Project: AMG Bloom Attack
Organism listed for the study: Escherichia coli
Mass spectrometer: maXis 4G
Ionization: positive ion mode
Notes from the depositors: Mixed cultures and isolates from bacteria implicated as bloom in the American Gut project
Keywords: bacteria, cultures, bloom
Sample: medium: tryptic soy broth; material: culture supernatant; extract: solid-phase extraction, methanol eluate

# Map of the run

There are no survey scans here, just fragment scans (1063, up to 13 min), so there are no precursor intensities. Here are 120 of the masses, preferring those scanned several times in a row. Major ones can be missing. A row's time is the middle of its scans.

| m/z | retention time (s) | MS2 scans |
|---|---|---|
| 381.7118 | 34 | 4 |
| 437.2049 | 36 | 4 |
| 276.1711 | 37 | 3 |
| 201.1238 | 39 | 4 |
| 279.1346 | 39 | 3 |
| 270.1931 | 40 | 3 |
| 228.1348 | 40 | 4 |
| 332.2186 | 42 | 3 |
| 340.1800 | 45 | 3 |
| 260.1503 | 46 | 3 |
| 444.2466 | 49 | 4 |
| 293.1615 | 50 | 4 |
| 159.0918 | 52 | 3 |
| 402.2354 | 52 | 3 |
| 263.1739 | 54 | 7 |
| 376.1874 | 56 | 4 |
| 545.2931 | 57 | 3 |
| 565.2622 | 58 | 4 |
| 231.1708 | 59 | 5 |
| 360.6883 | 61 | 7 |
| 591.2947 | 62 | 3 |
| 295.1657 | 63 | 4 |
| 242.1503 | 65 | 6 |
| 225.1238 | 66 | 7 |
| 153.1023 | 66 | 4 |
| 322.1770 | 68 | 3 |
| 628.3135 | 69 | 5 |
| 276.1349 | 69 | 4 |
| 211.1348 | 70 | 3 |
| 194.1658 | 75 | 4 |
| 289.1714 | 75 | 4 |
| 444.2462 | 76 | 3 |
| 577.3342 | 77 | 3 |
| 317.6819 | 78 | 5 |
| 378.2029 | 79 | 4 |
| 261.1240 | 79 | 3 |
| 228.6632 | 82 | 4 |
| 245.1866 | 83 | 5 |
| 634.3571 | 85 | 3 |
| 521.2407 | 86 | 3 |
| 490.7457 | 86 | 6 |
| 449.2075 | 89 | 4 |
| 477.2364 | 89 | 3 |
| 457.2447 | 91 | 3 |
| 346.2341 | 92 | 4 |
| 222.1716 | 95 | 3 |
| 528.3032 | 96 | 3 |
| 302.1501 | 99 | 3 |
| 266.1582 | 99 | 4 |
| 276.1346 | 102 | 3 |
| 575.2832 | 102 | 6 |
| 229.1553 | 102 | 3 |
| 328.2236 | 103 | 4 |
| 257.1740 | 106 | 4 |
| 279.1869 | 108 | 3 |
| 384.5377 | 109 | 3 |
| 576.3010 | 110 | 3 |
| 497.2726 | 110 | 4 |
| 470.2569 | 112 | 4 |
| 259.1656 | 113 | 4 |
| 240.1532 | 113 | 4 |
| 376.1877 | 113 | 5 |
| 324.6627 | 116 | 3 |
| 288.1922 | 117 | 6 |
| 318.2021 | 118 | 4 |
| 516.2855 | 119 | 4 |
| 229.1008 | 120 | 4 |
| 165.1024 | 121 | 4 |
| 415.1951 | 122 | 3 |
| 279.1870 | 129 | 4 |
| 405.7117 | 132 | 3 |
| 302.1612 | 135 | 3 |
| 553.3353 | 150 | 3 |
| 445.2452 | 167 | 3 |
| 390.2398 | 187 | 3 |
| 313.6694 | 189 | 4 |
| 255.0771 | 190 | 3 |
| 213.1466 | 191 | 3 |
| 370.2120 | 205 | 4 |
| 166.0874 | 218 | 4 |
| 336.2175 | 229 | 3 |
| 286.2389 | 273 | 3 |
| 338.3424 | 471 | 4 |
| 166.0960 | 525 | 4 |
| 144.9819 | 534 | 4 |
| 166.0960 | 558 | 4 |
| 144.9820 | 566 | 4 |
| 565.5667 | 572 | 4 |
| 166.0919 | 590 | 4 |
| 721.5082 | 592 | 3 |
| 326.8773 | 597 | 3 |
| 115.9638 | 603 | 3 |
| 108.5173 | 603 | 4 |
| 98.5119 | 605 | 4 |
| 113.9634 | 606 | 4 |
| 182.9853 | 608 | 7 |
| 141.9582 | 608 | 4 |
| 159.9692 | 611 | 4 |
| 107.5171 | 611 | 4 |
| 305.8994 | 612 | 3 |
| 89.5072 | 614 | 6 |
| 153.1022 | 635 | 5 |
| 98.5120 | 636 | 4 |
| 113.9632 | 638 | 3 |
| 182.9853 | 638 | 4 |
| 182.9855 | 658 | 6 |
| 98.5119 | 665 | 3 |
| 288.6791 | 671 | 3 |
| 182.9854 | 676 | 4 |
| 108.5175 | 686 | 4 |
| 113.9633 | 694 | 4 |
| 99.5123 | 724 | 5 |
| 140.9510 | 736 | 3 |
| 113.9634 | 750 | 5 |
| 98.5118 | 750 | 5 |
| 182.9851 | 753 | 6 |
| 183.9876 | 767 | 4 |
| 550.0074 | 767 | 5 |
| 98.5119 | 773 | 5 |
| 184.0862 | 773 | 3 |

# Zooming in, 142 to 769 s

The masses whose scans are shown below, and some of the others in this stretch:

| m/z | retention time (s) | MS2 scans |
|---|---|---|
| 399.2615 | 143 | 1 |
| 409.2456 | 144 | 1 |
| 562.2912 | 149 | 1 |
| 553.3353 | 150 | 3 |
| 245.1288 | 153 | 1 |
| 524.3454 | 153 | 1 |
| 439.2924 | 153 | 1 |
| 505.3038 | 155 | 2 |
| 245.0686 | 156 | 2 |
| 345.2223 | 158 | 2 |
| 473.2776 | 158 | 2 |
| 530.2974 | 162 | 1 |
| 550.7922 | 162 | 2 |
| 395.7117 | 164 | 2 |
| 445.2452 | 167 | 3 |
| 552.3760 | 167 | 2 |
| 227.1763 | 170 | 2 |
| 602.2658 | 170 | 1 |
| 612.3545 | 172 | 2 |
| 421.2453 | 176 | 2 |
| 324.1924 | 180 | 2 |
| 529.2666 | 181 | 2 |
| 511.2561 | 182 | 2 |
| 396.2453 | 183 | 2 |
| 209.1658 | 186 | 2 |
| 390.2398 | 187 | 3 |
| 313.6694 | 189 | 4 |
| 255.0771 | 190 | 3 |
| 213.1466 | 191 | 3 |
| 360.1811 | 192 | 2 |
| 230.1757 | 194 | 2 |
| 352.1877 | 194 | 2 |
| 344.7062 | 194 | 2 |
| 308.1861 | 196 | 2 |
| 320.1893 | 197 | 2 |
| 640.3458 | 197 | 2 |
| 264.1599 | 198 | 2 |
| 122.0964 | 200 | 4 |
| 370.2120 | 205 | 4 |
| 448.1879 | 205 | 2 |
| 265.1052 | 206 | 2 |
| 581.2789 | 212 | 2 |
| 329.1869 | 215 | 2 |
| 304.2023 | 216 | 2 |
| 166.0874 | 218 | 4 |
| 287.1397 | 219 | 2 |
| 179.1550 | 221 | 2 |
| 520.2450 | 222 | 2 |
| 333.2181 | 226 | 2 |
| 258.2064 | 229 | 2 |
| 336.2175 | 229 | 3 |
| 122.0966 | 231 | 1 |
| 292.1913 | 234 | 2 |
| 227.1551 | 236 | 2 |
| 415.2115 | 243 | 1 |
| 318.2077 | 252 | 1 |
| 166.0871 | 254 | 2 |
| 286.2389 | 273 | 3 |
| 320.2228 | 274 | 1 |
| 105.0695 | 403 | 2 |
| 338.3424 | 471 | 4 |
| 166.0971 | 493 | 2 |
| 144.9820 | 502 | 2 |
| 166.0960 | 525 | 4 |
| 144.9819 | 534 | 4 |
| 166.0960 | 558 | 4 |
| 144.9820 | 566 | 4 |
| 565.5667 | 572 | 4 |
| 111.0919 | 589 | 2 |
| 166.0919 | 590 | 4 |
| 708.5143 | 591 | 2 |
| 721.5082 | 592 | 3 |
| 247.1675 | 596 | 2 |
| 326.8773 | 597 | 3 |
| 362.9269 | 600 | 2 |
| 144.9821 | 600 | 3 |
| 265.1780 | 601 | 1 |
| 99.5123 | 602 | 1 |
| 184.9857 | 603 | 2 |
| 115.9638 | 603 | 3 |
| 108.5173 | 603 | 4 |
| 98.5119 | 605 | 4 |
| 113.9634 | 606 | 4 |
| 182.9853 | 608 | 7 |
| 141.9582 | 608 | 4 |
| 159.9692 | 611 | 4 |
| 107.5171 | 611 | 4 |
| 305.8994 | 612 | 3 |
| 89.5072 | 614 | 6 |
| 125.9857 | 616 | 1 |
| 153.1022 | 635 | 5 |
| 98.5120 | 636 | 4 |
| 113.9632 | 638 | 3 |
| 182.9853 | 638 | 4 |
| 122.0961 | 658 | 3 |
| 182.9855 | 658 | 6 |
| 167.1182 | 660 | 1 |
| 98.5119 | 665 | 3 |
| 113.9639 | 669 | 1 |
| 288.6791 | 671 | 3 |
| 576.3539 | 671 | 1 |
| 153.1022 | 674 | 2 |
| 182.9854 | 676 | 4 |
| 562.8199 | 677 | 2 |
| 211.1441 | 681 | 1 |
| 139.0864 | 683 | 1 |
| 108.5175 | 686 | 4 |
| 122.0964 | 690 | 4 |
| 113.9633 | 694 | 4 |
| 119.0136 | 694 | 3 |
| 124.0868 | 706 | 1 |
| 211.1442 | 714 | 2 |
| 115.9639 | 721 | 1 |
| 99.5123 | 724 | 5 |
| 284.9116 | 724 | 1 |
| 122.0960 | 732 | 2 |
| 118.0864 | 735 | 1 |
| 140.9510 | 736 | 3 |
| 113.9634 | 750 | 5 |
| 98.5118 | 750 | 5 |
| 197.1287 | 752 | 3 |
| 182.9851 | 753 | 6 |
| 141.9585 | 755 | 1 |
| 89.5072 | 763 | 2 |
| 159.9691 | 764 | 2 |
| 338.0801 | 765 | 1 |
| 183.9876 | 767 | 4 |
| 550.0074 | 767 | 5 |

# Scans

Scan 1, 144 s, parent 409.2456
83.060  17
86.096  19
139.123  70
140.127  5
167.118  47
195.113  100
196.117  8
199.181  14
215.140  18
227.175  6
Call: Ion C20H33N4O5+, likely [M+H]+ of C20H32N4O5; structure open. (p = 0.98). Likely class: Carboxylic acids and derivatives.
Peaks: m/z 83.060 C4H7N2+ | m/z 86.096 C5H12N+ | m/z 139.123 C8H15N2+ | m/z 167.118 C9H15N2O+ | m/z 195.113 C10H15N2O2+ | m/z 199.181 C11H23N2O+ | m/z 227.175 C12H23N2O2+
Structure candidates for C20H32N4O5 [M+H]+, most likely first: 7% CC(C)C(NC(=O)C1CCCN1C(=O)C1CCCN1C(=O)C1CCCN1)C(=O)O (in silico) | 5% CC(C)C(NC(=O)C1CCCN1C(=O)C1CCCN1)C(=O)N1CCCC1C(=O)O (in silico) | 88% something else

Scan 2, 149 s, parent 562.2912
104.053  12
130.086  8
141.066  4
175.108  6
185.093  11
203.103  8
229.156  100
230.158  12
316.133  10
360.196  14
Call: Ion C24H44N5O8S+, likely [M+H]+ of C24H43N5O8S; structure open. (p = 0.91).
Peaks: m/z 104.053 C4H10NS+ | m/z 130.086 C6H12NO2+ | m/z 175.108 C7H15N2O3+ | m/z 185.093 C8H13N2O3+ | m/z 203.103 C8H15N2O4+ | m/z 229.156 C11H21N2O3+ | m/z 316.133 C13H22N3O4S+ | m/z 360.196 C16H30N3O4S+

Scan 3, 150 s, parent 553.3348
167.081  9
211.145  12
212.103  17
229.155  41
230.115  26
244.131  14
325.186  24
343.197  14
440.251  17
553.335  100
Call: Ion C26H45N6O7+, likely [M+H]+ of C26H44N6O7; structure open. (p = 0.94).
Peaks: m/z 167.081 C8H11N2O2+ | m/z 211.145 C11H19N2O2+ | m/z 212.103 C9H14N3O3+ | m/z 229.155 C11H21N2O3+ | m/z 325.186 C15H25N4O4+ | m/z 343.197 C15H27N4O5+ | m/z 440.251 C20H34N5O6+ | m/z 553.335 C26H45N6O7+ (precursor)

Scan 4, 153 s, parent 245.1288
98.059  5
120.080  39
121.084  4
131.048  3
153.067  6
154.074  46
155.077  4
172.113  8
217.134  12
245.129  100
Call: Ion formula C14H17N2O2+; adduct and structure open. (p = 1.00). Likely class: Carboxylic acids and derivatives.
Peaks: m/z 98.059 C5H8NO+ | m/z 120.080 C8H10N+ | m/z 154.074 C7H10N2O2+• | m/z 172.113 C12H14N+ (loss of C2H3NO2) | m/z 217.134 C13H17N2O+ (loss of CO) | m/z 245.129 C14H17N2O2+ (precursor)

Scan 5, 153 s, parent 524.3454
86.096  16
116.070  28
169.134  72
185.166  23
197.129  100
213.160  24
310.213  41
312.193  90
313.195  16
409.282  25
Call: Ion C26H46N5O6+, likely [M+H]+ of C26H45N5O6; structure open. (p = 0.98). Likely class: Polypeptides.
Peaks: m/z 86.096 C5H12N+ | m/z 116.070 C5H10NO2+ | m/z 169.134 C9H17N2O+ | m/z 185.166 C10H21N2O+ | m/z 197.129 C10H17N2O2+ | m/z 213.160 C11H21N2O2+ | m/z 310.213 C16H28N3O3+ | m/z 312.193 C15H26N3O4+
Structure candidates for C26H45N5O6 [M+H]+, most likely first: 45% CC(C)CC(NC(=O)C(N)C(C)C)C(=O)N1CCCC1C(=O)NC(C(=O)N1CCCC1C(=O)O)C(C)C | 5% CCC(C)C(NC(=O)C(N)C(C)C)C(=O)N1CCCC1C(=O)NC(C(=O)N1CCCC1C(=O)O)C(C)C (in silico) | 50% something else

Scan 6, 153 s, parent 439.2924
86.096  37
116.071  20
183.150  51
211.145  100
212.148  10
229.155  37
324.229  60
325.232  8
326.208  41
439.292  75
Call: Ion C22H39N4O5+, likely [M+H]+ of C22H38N4O5; structure open. (p = 0.99). Likely class: Polypeptides.
Peaks: m/z 86.096 C5H12N+ | m/z 116.071 C5H10NO2+ | m/z 183.150 C10H19N2O+ | m/z 211.145 C11H19N2O2+ | m/z 229.155 C11H21N2O3+ | m/z 324.229 C17H30N3O3+ | m/z 326.208 C16H28N3O4+ | m/z 439.292 C22H39N4O5+ (precursor)
Structure candidates for C22H38N4O5 [M+H]+, most likely first: 7% CC(C)CC(N)C(=O)N1CCCC1C(=O)NC(CC(C)C)C(=O)N1CCCC1C(=O)O (in silico) | 4% CCC(C)C(N)C(=O)N1CCCC1C(=O)NC(CC(C)C)C(=O)N1CCCC1C(=O)O (in silico) | 3% CCC(C)C(NC(=O)C1CCCN1C(=O)C(N)CC(C)C)C(=O)N1CCCC1C(=O)O (in silico) | 86% something else

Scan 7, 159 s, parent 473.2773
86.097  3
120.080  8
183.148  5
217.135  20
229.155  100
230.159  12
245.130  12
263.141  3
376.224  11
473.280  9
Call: Ion C25H37N4O5+, likely [M+H]+ of C25H36N4O5; structure open. (p = 1.00). Likely class: Polypeptides.
Peaks: m/z 120.080 C8H10N+ | m/z 217.135 C13H17N2O+ | m/z 229.155 C11H21N2O3+ | m/z 245.130 C14H17N2O2+ | m/z 376.224 C20H30N3O4+ (loss of C5H7NO) | m/z 473.280 C25H37N4O5+ (precursor)
Structure candidates for C25H36N4O5 [M+H]+, most likely first: 19% CCC(C)C(NC(=O)C1CCCN1C(=O)C(Cc1ccccc1)NC(=O)C1CCCN1)C(=O)O (in silico) | 3% CC(C)CC(NC(=O)C1CCCN1C(=O)C(Cc1ccccc1)NC(=O)C1CCCN1)C(=O)O (in silico) | 78% something else

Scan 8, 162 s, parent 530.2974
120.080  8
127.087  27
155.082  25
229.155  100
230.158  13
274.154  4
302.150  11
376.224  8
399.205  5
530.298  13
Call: Ion C27H40N5O6+, likely [M+H]+ of C27H39N5O6; structure open. (p = 0.99). Likely class: Polypeptides.
Peaks: m/z 120.080 C8H10N+ | m/z 127.087 C6H11N2O+ | m/z 155.082 C7H11N2O2+ | m/z 229.155 C11H21N2O3+ | m/z 302.150 C16H20N3O3+ | m/z 376.224 C20H30N3O4+ | m/z 530.298 C27H40N5O6+ (precursor)
Structure candidates for C27H39N5O6 [M+H]+, most likely first: 49% CCC(C)C(NC(=O)C1CCCN1C(=O)C(Cc1ccccc1)NC(=O)C1CCCN1C(=O)CN)C(=O)O | 21% CC(C)CC(NC(=O)C1CCCN1C(=O)C(Cc1ccccc1)NC(=O)C1CCCN1C(=O)CN)C(=O)O | 30% something else

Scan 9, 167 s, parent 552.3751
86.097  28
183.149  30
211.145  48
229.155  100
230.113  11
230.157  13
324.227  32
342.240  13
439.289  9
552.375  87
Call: Ion C28H50N5O6+, likely [M+H]+ of C28H49N5O6; structure open. (p = 0.97). Likely class: Carboxylic acids and derivatives.
Peaks: m/z 86.097 C5H12N+ | m/z 183.149 C10H19N2O+ | m/z 211.145 C11H19N2O2+ | m/z 229.155 C11H21N2O3+ | m/z 230.113 C9H16N3O4+ | m/z 552.375 C28H50N5O6+ (precursor)
Structure candidates for C28H49N5O6 [M+H]+, most likely first: 33% CC(C)CC(N)C(=O)N1CCCC1C(=O)NC(CC(C)C)C(=O)N1CCCC1C(=O)NC(CC(C)C)C(=O)O | 10% CCC(C)C(N)C(=O)N1CCCC1C(=O)NC(C(=O)N1CCCC1C(=O)NC(C(=O)O)C(C)CC)C(C)CC (in silico) | 57% something else

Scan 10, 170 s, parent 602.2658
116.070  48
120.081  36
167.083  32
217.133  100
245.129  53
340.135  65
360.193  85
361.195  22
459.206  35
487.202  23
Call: Ion C29H40N5O7S+, likely [M+H]+ of C29H39N5O7S; structure open. (p = 0.99). Likely class: Polypeptides.
Peaks: m/z 116.070 C5H10NO2+ | m/z 120.081 C8H10N+ | m/z 217.133 C13H17N2O+ | m/z 245.129 C14H17N2O2+ | m/z 360.193 C19H26N3O4+ | m/z 459.206 C23H31N4O4S+ | m/z 487.202 C24H31N4O5S+
Structure candidates for C29H39N5O7S [M+H]+, most likely first: 21% CSCCC(NC(=O)C1CCC(=O)N1)C(=O)N1CCCC1C(=O)NC(Cc1ccccc1)C(=O)N1CCCC1C(=O)O (in silico) | 79% something else

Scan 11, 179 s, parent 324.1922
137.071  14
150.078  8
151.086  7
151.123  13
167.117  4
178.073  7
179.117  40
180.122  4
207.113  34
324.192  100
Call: Ion C16H26N3O4+, likely [M+H]+ of C16H25N3O4; structure open. (p = 0.99). Likely class: Carboxylic acids and derivatives.
Peaks: m/z 137.071 C7H9N2O+ | m/z 150.078 C8H10N2O+• | m/z 151.086 C8H11N2O+ | m/z 151.123 C9H15N2+ | m/z 167.117 C9H15N2O+ | m/z 178.073 C9H10N2O2+• | m/z 179.117 C10H15N2O+ | m/z 207.113 C11H15N2O2+ | m/z 324.192 C16H26N3O4+ (precursor)

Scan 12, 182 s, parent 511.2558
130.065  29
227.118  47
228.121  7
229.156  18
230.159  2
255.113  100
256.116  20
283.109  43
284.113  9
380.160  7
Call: Ion C27H35N4O6+, likely [M+H]+ of C27H34N4O6; structure open. (p = 0.96).
Peaks: m/z 130.065 C9H8N+ | m/z 227.118 C14H15N2O+ | m/z 229.156 C11H21N2O3+ | m/z 255.113 C15H15N2O2+ | m/z 283.109 C16H15N2O3+ | m/z 380.160 C21H22N3O4+

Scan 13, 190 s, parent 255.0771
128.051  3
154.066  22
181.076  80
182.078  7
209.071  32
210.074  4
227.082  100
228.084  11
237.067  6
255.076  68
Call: Ion C14H11N2O3+, likely [M+H]+ of C14H10N2O3; structure open. (p = 1.00).
Peaks: m/z 181.076 C12H9N2+ (loss of C2H2O3) | m/z 209.071 C13H9N2O+ (loss of CH2O2) | m/z 227.082 C13H11N2O2+ (loss of CO) | m/z 255.076 C14H11N2O3+ (precursor)
Structure candidates for C14H10N2O3 [M+H]+, most likely first: 15% 9H-Pyrido(3,4-b)indole-3-carboxylic acid, 1-acetyl-, CC(=O)c1nc(C(=O)O)cc2c1[nH]c1ccccc12 | 10% O=C(O)c1cc2c([nH]c3ccccc32)c(C=CO)n1 (in silico) | 75% something else

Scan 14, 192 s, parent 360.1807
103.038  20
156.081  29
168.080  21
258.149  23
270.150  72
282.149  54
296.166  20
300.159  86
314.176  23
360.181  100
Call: Ion C20H26NO5+, likely [M+H]+ of C20H25NO5; structure open. (p = 0.94).
Peaks: m/z 156.081 C11H10N+ | m/z 258.149 C16H20NO2+ | m/z 270.150 C17H20NO2+ (loss of C3H6O3) | m/z 282.149 C18H20NO2+ (loss of C2H6O3) | m/z 300.159 C18H22NO3+ (loss of C2H4O2) | m/z 314.176 C19H24NO3+ (loss of CH2O2)

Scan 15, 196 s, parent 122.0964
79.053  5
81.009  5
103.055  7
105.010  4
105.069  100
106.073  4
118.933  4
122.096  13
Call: Ion formula C8H12N+; adduct and structure open. (p = 1.00). Likely class: Benzene and substituted derivatives.
Peaks: m/z 79.053 C6H7+ (loss of C2H5N) | m/z 105.069 C8H9+ (loss of NH3) | m/z 122.096 C8H12N+ (precursor)

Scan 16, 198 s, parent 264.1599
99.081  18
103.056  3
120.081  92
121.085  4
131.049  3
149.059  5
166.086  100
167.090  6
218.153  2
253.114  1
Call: Phe-C6:0, C15H21NO3, [M+H]+, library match (level 2). SMILES CCCCCC(=O)NC(Cc1ccccc1)C(=O)O.
Peaks: m/z 99.081 C6H11O+ from *C(=O)CCCCC | m/z 120.081 C8H10N+ phenylalanine immonium | m/z 131.049 C9H7O+ | m/z 149.059 C9H9O2+ from *C(Cc1ccccc1)C(=O)O | m/z 166.086 C9H12NO2+ from *NC(Cc1ccccc1)C(=O)O | m/z 218.153 C14H20NO+ (loss of CH2O2)

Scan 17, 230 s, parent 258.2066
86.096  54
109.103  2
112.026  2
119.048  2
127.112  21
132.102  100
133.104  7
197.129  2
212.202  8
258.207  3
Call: Ion C14H28NO3+, likely [M+H]+ of C14H27NO3; structure open. (p = 1.00). Likely class: Carboxylic acids and derivatives.
Peaks: m/z 86.096 C5H12N+ | m/z 127.112 C8H15O+ | m/z 132.102 C6H14NO2+ | m/z 212.202 C13H26NO+ (loss of CH2O2) | m/z 258.207 C14H28NO3+ (precursor)
Structure candidates for C14H27NO3 [M+H]+, most likely first: 14% Leu-C8:0, CCCCCCCC(=O)NC(CC(C)C)C(=O)O | 6% 3-methyl-2-(octanoylamino)pentanoic acid, CCCCCCCC(=O)NC(C(=O)O)C(C)CC (in silico) | 80% something else

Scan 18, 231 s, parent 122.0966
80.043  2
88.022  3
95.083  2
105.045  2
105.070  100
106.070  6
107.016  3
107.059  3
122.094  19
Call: Ion formula C8H12N+; adduct and structure open. (p = 1.00). Likely class: Benzene and substituted derivatives.
Peaks: m/z 105.070 C8H9+ (loss of NH3)

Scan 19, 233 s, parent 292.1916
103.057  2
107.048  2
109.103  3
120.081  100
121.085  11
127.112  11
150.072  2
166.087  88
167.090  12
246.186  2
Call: [M+H]+, C17H25NO3, CCCCCCCC(=O)NC(Cc1ccccc1)C(=O)O, Phe-C8:0 [level 2].
Peaks: m/z 120.081 C8H10N+ phenylalanine immonium | m/z 127.112 C8H15O+ from *C(=O)CCCCCCC | m/z 166.087 C9H12NO2+ from *NC(Cc1ccccc1)C(=O)O | m/z 246.186 C16H24NO+ (loss of CH2O2)

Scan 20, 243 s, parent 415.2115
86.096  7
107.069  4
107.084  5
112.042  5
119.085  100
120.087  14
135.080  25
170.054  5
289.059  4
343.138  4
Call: Ion formula C24H31O6+; adduct and structure open. (p = 0.96).
Peaks: m/z 119.085 C9H11+ | m/z 135.080 C9H11O+

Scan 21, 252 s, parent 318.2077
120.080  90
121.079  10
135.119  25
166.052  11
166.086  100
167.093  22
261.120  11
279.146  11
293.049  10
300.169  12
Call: Ion formula C19H28NO3+; adduct and structure open. (p = 0.99). Likely class: Carboxylic acids and derivatives.
Peaks: m/z 120.080 C8H10N+ | m/z 166.086 C9H12NO2+

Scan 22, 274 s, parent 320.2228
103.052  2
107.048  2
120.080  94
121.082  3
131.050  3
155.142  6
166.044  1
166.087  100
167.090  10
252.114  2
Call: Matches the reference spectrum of Phe-C10:0. Formula C19H29NO3, ion [M+H]+, structure CCCCCCCCCC(=O)NC(Cc1ccccc1)C(=O)O.
Peaks: m/z 120.080 C8H10N+ phenylalanine immonium | m/z 131.050 C9H7O+ | m/z 166.087 C9H12NO2+ from *NC(Cc1ccccc1)C(=O)O

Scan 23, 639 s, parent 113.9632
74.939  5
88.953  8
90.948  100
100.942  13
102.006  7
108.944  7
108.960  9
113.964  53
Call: Likely inorganic or metal-containing ion. (p = 0.80)

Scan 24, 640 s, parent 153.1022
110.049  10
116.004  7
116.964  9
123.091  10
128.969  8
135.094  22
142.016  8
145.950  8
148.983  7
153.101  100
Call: Tentative composition C8H13N2O+. This scan alone may not settle the call.

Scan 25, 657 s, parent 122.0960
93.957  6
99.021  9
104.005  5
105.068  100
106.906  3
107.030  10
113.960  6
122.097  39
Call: Tentative composition C8H12N+. This scan alone may not settle the call.

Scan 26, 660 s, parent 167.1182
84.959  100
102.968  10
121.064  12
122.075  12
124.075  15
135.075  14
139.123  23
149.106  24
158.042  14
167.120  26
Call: Tentative composition C9H15N2O+. This scan alone may not settle the call. Much of the strong signal is not assigned to this ion.

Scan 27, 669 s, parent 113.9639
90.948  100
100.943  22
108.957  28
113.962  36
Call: Reads as iron adduct ion (FeC2H4NO+). (p = 0.96)

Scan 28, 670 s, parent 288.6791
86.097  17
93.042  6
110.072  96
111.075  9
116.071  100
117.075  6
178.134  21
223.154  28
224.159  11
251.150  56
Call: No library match. No confident formula. By mass alone: 86.097 C5H12N+. Commonly read as 86.097 (leucine or isoleucine immonium), though other structures fit.

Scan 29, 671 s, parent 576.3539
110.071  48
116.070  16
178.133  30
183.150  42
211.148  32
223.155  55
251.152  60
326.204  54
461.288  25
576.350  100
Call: Ion C28H46N7O6+, likely [M+H]+ of C28H45N7O6; structure open. (p = 0.97). Likely class: Polypeptides.
Peaks: m/z 110.071 C5H8N3+ | m/z 116.070 C5H10NO2+ | m/z 183.150 C10H19N2O+ | m/z 211.148 C16H19+ | m/z 223.155 C11H19N4O+ | m/z 251.152 C14H21NO3+• | m/z 326.204 C11H28N5O6+ | m/z 576.350 C28H46N7O6+ (precursor)
Structure candidates for C28H45N7O6 [M+H]+, most likely first: 13% CC(C)CC(NC(=O)C1CCCN1C(=O)C(CC(C)C)NC(=O)C(N)Cc1cnc[nH]1)C(=O)N1CCCC1C(=O)O | 4% CCC(C)C(NC(=O)C1CCCN1C(=O)C(NC(=O)C(N)Cc1cnc[nH]1)C(C)CC)C(=O)N1CCCC1C(=O)O (in silico) | 3% CCC(C)C(NC(=O)C(N)Cc1cnc[nH]1)C(=O)N1CCCC1C(=O)NC(CC(C)C)C(=O)N1CCCC1C(=O)O (in silico) | 80% something else

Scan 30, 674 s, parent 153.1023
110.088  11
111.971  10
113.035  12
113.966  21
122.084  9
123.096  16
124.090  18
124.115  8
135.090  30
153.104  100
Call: Ion formula C8H13N2O+; adduct and structure open. This scan alone may not settle the call.

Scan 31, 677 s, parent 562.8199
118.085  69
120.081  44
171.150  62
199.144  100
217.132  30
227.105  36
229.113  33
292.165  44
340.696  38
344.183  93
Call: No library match. No confident formula. By mass alone: 171.150 C9H19N2O+, 120.081 C8H10N+. Commonly read as 120.081 (phenylalanine immonium), though other structures fit.

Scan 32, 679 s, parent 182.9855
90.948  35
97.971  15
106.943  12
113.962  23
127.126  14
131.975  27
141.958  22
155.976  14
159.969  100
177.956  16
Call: Likely inorganic or metal-containing ion. (p = 0.65)

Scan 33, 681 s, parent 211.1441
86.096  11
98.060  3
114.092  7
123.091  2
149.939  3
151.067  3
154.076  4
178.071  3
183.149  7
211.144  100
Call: Tentatively Cyclo(proline-leucine), CC(C)CC1NC(=O)C2CCCN2C1=O or a related isomer (C11H18N2O2, [M+H]+).

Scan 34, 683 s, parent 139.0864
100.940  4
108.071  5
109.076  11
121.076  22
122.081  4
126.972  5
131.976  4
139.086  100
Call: Ion C7H11N2O+, likely [M+H]+ of C7H10N2O; structure open. This scan alone may not settle the call. (p = 0.91).
Peaks: m/z 109.076 C6H9N2+ (loss of CH2O) | m/z 121.076 C7H9N2+ (loss of H2O) | m/z 139.086 C7H11N2O+ (precursor)

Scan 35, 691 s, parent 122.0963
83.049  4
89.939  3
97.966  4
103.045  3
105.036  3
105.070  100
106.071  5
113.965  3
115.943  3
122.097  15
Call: Ion formula C8H12N+; adduct and structure open. (p = 0.98). Likely class: Benzene and substituted derivatives. This scan alone may not settle the call.
Peaks: m/z 105.070 C8H9+ (loss of NH3) | m/z 122.097 C8H12N+ (precursor)

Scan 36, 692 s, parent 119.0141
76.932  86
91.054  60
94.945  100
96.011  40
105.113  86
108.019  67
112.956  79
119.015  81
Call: Likely inorganic or metal-containing ion. This scan alone may not settle the call. (p = 0.75)

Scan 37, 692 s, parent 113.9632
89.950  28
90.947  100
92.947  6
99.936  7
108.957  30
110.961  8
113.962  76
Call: Likely inorganic or metal-containing ion. (p = 0.80)

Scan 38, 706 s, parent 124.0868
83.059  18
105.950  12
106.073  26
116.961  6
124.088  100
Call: Ion formula C6H10N3+; adduct and structure open. This scan alone may not settle the call.

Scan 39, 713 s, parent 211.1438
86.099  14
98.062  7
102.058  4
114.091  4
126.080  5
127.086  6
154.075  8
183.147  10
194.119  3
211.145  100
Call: Ion formula C11H19N2O2+; adduct and structure open.

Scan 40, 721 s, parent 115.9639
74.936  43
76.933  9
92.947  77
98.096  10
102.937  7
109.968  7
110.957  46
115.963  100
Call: Likely inorganic or metal-containing ion. (p = 0.80)

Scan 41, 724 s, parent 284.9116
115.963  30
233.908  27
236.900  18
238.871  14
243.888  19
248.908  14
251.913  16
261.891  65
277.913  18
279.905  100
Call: Likely inorganic or metal-containing ion. (p = 0.65)

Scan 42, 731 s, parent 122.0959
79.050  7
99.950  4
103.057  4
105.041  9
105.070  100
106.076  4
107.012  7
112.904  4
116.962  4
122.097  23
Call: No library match. No confident formula. Losses from the precursor: NH3 to 105.070. By mass alone: 105.070 C8H9+.

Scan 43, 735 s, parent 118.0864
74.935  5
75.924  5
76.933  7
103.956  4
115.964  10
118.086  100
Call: Ion formula C5H12NO2+; adduct and structure open.

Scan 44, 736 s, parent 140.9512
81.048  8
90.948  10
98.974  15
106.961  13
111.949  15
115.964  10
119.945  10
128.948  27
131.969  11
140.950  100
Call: Likely inorganic or metal-containing ion. (p = 0.65)

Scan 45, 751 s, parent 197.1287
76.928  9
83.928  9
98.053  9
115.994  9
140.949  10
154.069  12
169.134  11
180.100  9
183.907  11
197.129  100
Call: Tentative composition C10H17N2O2+.

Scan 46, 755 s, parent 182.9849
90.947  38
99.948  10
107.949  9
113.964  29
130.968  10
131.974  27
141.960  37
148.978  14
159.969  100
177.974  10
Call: Likely inorganic or metal-containing ion. (p = 0.80)

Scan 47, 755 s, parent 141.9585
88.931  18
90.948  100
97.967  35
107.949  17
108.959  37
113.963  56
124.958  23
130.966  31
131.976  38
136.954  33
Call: Likely inorganic or metal-containing ion. (p = 0.65)

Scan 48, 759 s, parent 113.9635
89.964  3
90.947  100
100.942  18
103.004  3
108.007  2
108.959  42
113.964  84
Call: Likely inorganic or metal-containing ion. (p = 0.80)

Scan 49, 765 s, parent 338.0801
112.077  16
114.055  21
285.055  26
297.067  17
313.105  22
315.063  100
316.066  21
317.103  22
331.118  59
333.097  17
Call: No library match. No confident formula. By mass alone: 114.055 C5H8NO2+.

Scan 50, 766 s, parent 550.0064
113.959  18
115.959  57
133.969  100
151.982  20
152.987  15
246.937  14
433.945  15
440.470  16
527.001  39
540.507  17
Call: Likely inorganic or metal-containing ion. (p = 0.65)

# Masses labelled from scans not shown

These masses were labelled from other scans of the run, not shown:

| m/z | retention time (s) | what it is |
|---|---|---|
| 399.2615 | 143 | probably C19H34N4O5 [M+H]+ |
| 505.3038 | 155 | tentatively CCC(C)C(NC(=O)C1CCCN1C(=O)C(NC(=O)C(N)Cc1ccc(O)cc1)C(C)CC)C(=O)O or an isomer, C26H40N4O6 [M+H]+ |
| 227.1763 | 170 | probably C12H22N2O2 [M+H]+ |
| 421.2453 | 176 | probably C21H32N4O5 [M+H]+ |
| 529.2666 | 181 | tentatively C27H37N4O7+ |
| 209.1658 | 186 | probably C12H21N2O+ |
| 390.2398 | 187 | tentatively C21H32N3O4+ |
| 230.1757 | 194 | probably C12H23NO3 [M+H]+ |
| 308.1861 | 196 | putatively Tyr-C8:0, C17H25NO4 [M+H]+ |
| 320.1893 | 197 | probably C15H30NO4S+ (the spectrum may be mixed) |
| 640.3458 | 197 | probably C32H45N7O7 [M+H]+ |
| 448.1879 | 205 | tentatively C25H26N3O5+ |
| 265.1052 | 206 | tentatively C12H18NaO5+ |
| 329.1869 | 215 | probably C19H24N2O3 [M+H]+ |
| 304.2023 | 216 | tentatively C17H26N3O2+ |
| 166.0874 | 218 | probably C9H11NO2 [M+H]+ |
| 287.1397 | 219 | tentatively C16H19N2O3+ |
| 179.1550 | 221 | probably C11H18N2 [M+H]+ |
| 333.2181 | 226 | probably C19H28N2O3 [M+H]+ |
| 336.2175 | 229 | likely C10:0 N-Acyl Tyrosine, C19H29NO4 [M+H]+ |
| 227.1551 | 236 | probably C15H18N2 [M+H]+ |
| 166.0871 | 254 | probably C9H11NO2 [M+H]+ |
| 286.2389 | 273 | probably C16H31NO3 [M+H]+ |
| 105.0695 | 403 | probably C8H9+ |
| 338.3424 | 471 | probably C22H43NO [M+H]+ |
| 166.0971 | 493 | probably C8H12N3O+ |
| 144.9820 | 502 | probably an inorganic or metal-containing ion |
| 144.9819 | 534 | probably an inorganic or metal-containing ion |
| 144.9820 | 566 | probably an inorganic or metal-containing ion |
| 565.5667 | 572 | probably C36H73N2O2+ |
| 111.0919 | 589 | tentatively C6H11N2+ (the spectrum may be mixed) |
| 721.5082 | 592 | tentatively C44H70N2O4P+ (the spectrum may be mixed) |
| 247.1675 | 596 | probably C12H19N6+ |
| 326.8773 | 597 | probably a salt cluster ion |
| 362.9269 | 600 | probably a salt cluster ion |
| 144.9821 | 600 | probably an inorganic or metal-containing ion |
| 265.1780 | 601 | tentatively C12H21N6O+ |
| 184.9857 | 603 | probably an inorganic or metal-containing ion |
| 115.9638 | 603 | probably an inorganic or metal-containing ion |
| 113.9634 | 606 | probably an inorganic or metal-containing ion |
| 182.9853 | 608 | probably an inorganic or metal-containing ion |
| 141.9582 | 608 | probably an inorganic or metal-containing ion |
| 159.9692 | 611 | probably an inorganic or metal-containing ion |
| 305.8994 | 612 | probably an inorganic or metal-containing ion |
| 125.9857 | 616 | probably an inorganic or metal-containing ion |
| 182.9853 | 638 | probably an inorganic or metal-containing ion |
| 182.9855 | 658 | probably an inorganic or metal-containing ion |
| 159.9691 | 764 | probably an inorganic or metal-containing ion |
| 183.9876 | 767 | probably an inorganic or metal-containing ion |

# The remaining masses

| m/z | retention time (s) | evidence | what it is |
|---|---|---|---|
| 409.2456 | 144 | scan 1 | probably C20H32N4O5 [M+H]+ |
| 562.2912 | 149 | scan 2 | probably C24H43N5O8S [M+H]+ |
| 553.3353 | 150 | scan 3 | probably C26H44N6O7 [M+H]+ |
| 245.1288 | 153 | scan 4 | C14H17N2O2+ |
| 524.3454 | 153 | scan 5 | probably C26H45N5O6 [M+H]+ |
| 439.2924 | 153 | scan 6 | probably C22H38N4O5 [M+H]+ |
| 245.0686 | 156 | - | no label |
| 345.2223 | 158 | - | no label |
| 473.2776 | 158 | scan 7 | probably C25H36N4O5 [M+H]+ |
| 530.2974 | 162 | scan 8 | probably C27H39N5O6 [M+H]+ |
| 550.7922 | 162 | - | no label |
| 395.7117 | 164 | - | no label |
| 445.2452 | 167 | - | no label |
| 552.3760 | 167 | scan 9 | probably C28H49N5O6 [M+H]+ |
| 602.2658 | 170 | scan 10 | probably C29H39N5O7S [M+H]+ |
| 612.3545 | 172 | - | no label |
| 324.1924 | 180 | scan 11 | probably C16H25N3O4 [M+H]+ |
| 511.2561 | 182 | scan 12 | probably C27H34N4O6 [M+H]+ |
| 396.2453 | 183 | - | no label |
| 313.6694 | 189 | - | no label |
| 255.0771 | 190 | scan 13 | probably C14H10N2O3 [M+H]+ |
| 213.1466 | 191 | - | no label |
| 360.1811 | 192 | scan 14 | probably C20H25NO5 [M+H]+ |
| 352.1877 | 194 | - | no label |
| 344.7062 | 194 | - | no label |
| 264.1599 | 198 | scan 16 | putatively Phe-C6:0, C15H21NO3 [M+H]+ |
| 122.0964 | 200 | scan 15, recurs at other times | C8H12N+ (perhaps background, or a peak's tail) |
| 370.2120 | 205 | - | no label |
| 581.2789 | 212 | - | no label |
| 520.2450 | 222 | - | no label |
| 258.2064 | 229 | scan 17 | probably C14H27NO3 [M+H]+ |
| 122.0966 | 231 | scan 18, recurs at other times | C8H12N+ (perhaps background, or a peak's tail) |
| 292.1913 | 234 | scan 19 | putatively Phe-C8:0, C17H25NO3 [M+H]+ |
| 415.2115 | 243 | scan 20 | C24H31O6+ |
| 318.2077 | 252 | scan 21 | C19H28NO3+ |
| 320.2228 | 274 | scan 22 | putatively Phe-C10:0, C19H29NO3 [M+H]+ |
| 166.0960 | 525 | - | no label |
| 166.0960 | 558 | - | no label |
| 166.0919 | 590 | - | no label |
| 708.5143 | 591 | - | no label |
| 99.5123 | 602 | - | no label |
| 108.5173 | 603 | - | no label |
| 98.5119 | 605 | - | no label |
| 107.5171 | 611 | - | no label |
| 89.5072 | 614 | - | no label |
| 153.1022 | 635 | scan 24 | tentatively C8H13N2O+ |
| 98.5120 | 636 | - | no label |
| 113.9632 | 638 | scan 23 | probably an inorganic or metal-containing ion |
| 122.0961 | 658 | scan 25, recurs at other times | tentatively C8H12N+ (perhaps background, or a peak's tail) |
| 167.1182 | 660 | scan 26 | tentatively C9H15N2O+ (the spectrum may be mixed) |
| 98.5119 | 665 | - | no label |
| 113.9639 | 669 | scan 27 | probably an iron adduct ion |
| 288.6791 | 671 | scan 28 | no label |
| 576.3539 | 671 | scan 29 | probably C28H45N7O6 [M+H]+ |
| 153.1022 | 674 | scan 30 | probably C8H13N2O+ |
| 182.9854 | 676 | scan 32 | probably an inorganic or metal-containing ion |
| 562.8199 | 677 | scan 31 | no label |
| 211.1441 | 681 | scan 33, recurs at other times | tentatively Cyclo(proline-leucine) or an isomer, C11H18N2O2 [M+H]+ (perhaps background, or a peak's tail) |
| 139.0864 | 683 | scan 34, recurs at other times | probably C7H10N2O [M+H]+ (perhaps background, or a peak's tail) |
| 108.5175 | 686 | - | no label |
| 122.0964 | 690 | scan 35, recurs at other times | probably C8H12N+ (perhaps background, or a peak's tail) |
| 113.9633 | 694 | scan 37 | probably an inorganic or metal-containing ion |
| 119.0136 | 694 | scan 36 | probably an inorganic or metal-containing ion |
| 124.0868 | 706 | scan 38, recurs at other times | probably C6H10N3+ (perhaps background, or a peak's tail) |
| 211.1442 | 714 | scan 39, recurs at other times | probably C11H19N2O2+ (perhaps background, or a peak's tail) |
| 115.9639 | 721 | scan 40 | probably an inorganic or metal-containing ion |
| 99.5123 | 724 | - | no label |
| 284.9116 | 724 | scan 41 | probably an inorganic or metal-containing ion |
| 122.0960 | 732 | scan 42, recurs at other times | no label (perhaps background, or a peak's tail) |
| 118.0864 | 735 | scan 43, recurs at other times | probably C5H12NO2+ (perhaps background, or a peak's tail) |
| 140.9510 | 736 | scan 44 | probably an inorganic or metal-containing ion |
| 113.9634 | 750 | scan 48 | probably an inorganic or metal-containing ion |
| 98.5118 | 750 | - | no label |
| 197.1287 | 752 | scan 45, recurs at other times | tentatively C10H17N2O2+ (perhaps background, or a peak's tail) |
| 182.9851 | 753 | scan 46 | probably an inorganic or metal-containing ion |
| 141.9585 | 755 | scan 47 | probably an inorganic or metal-containing ion |
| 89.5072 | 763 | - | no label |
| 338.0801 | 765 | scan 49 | no label |
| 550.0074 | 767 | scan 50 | probably an inorganic or metal-containing ion |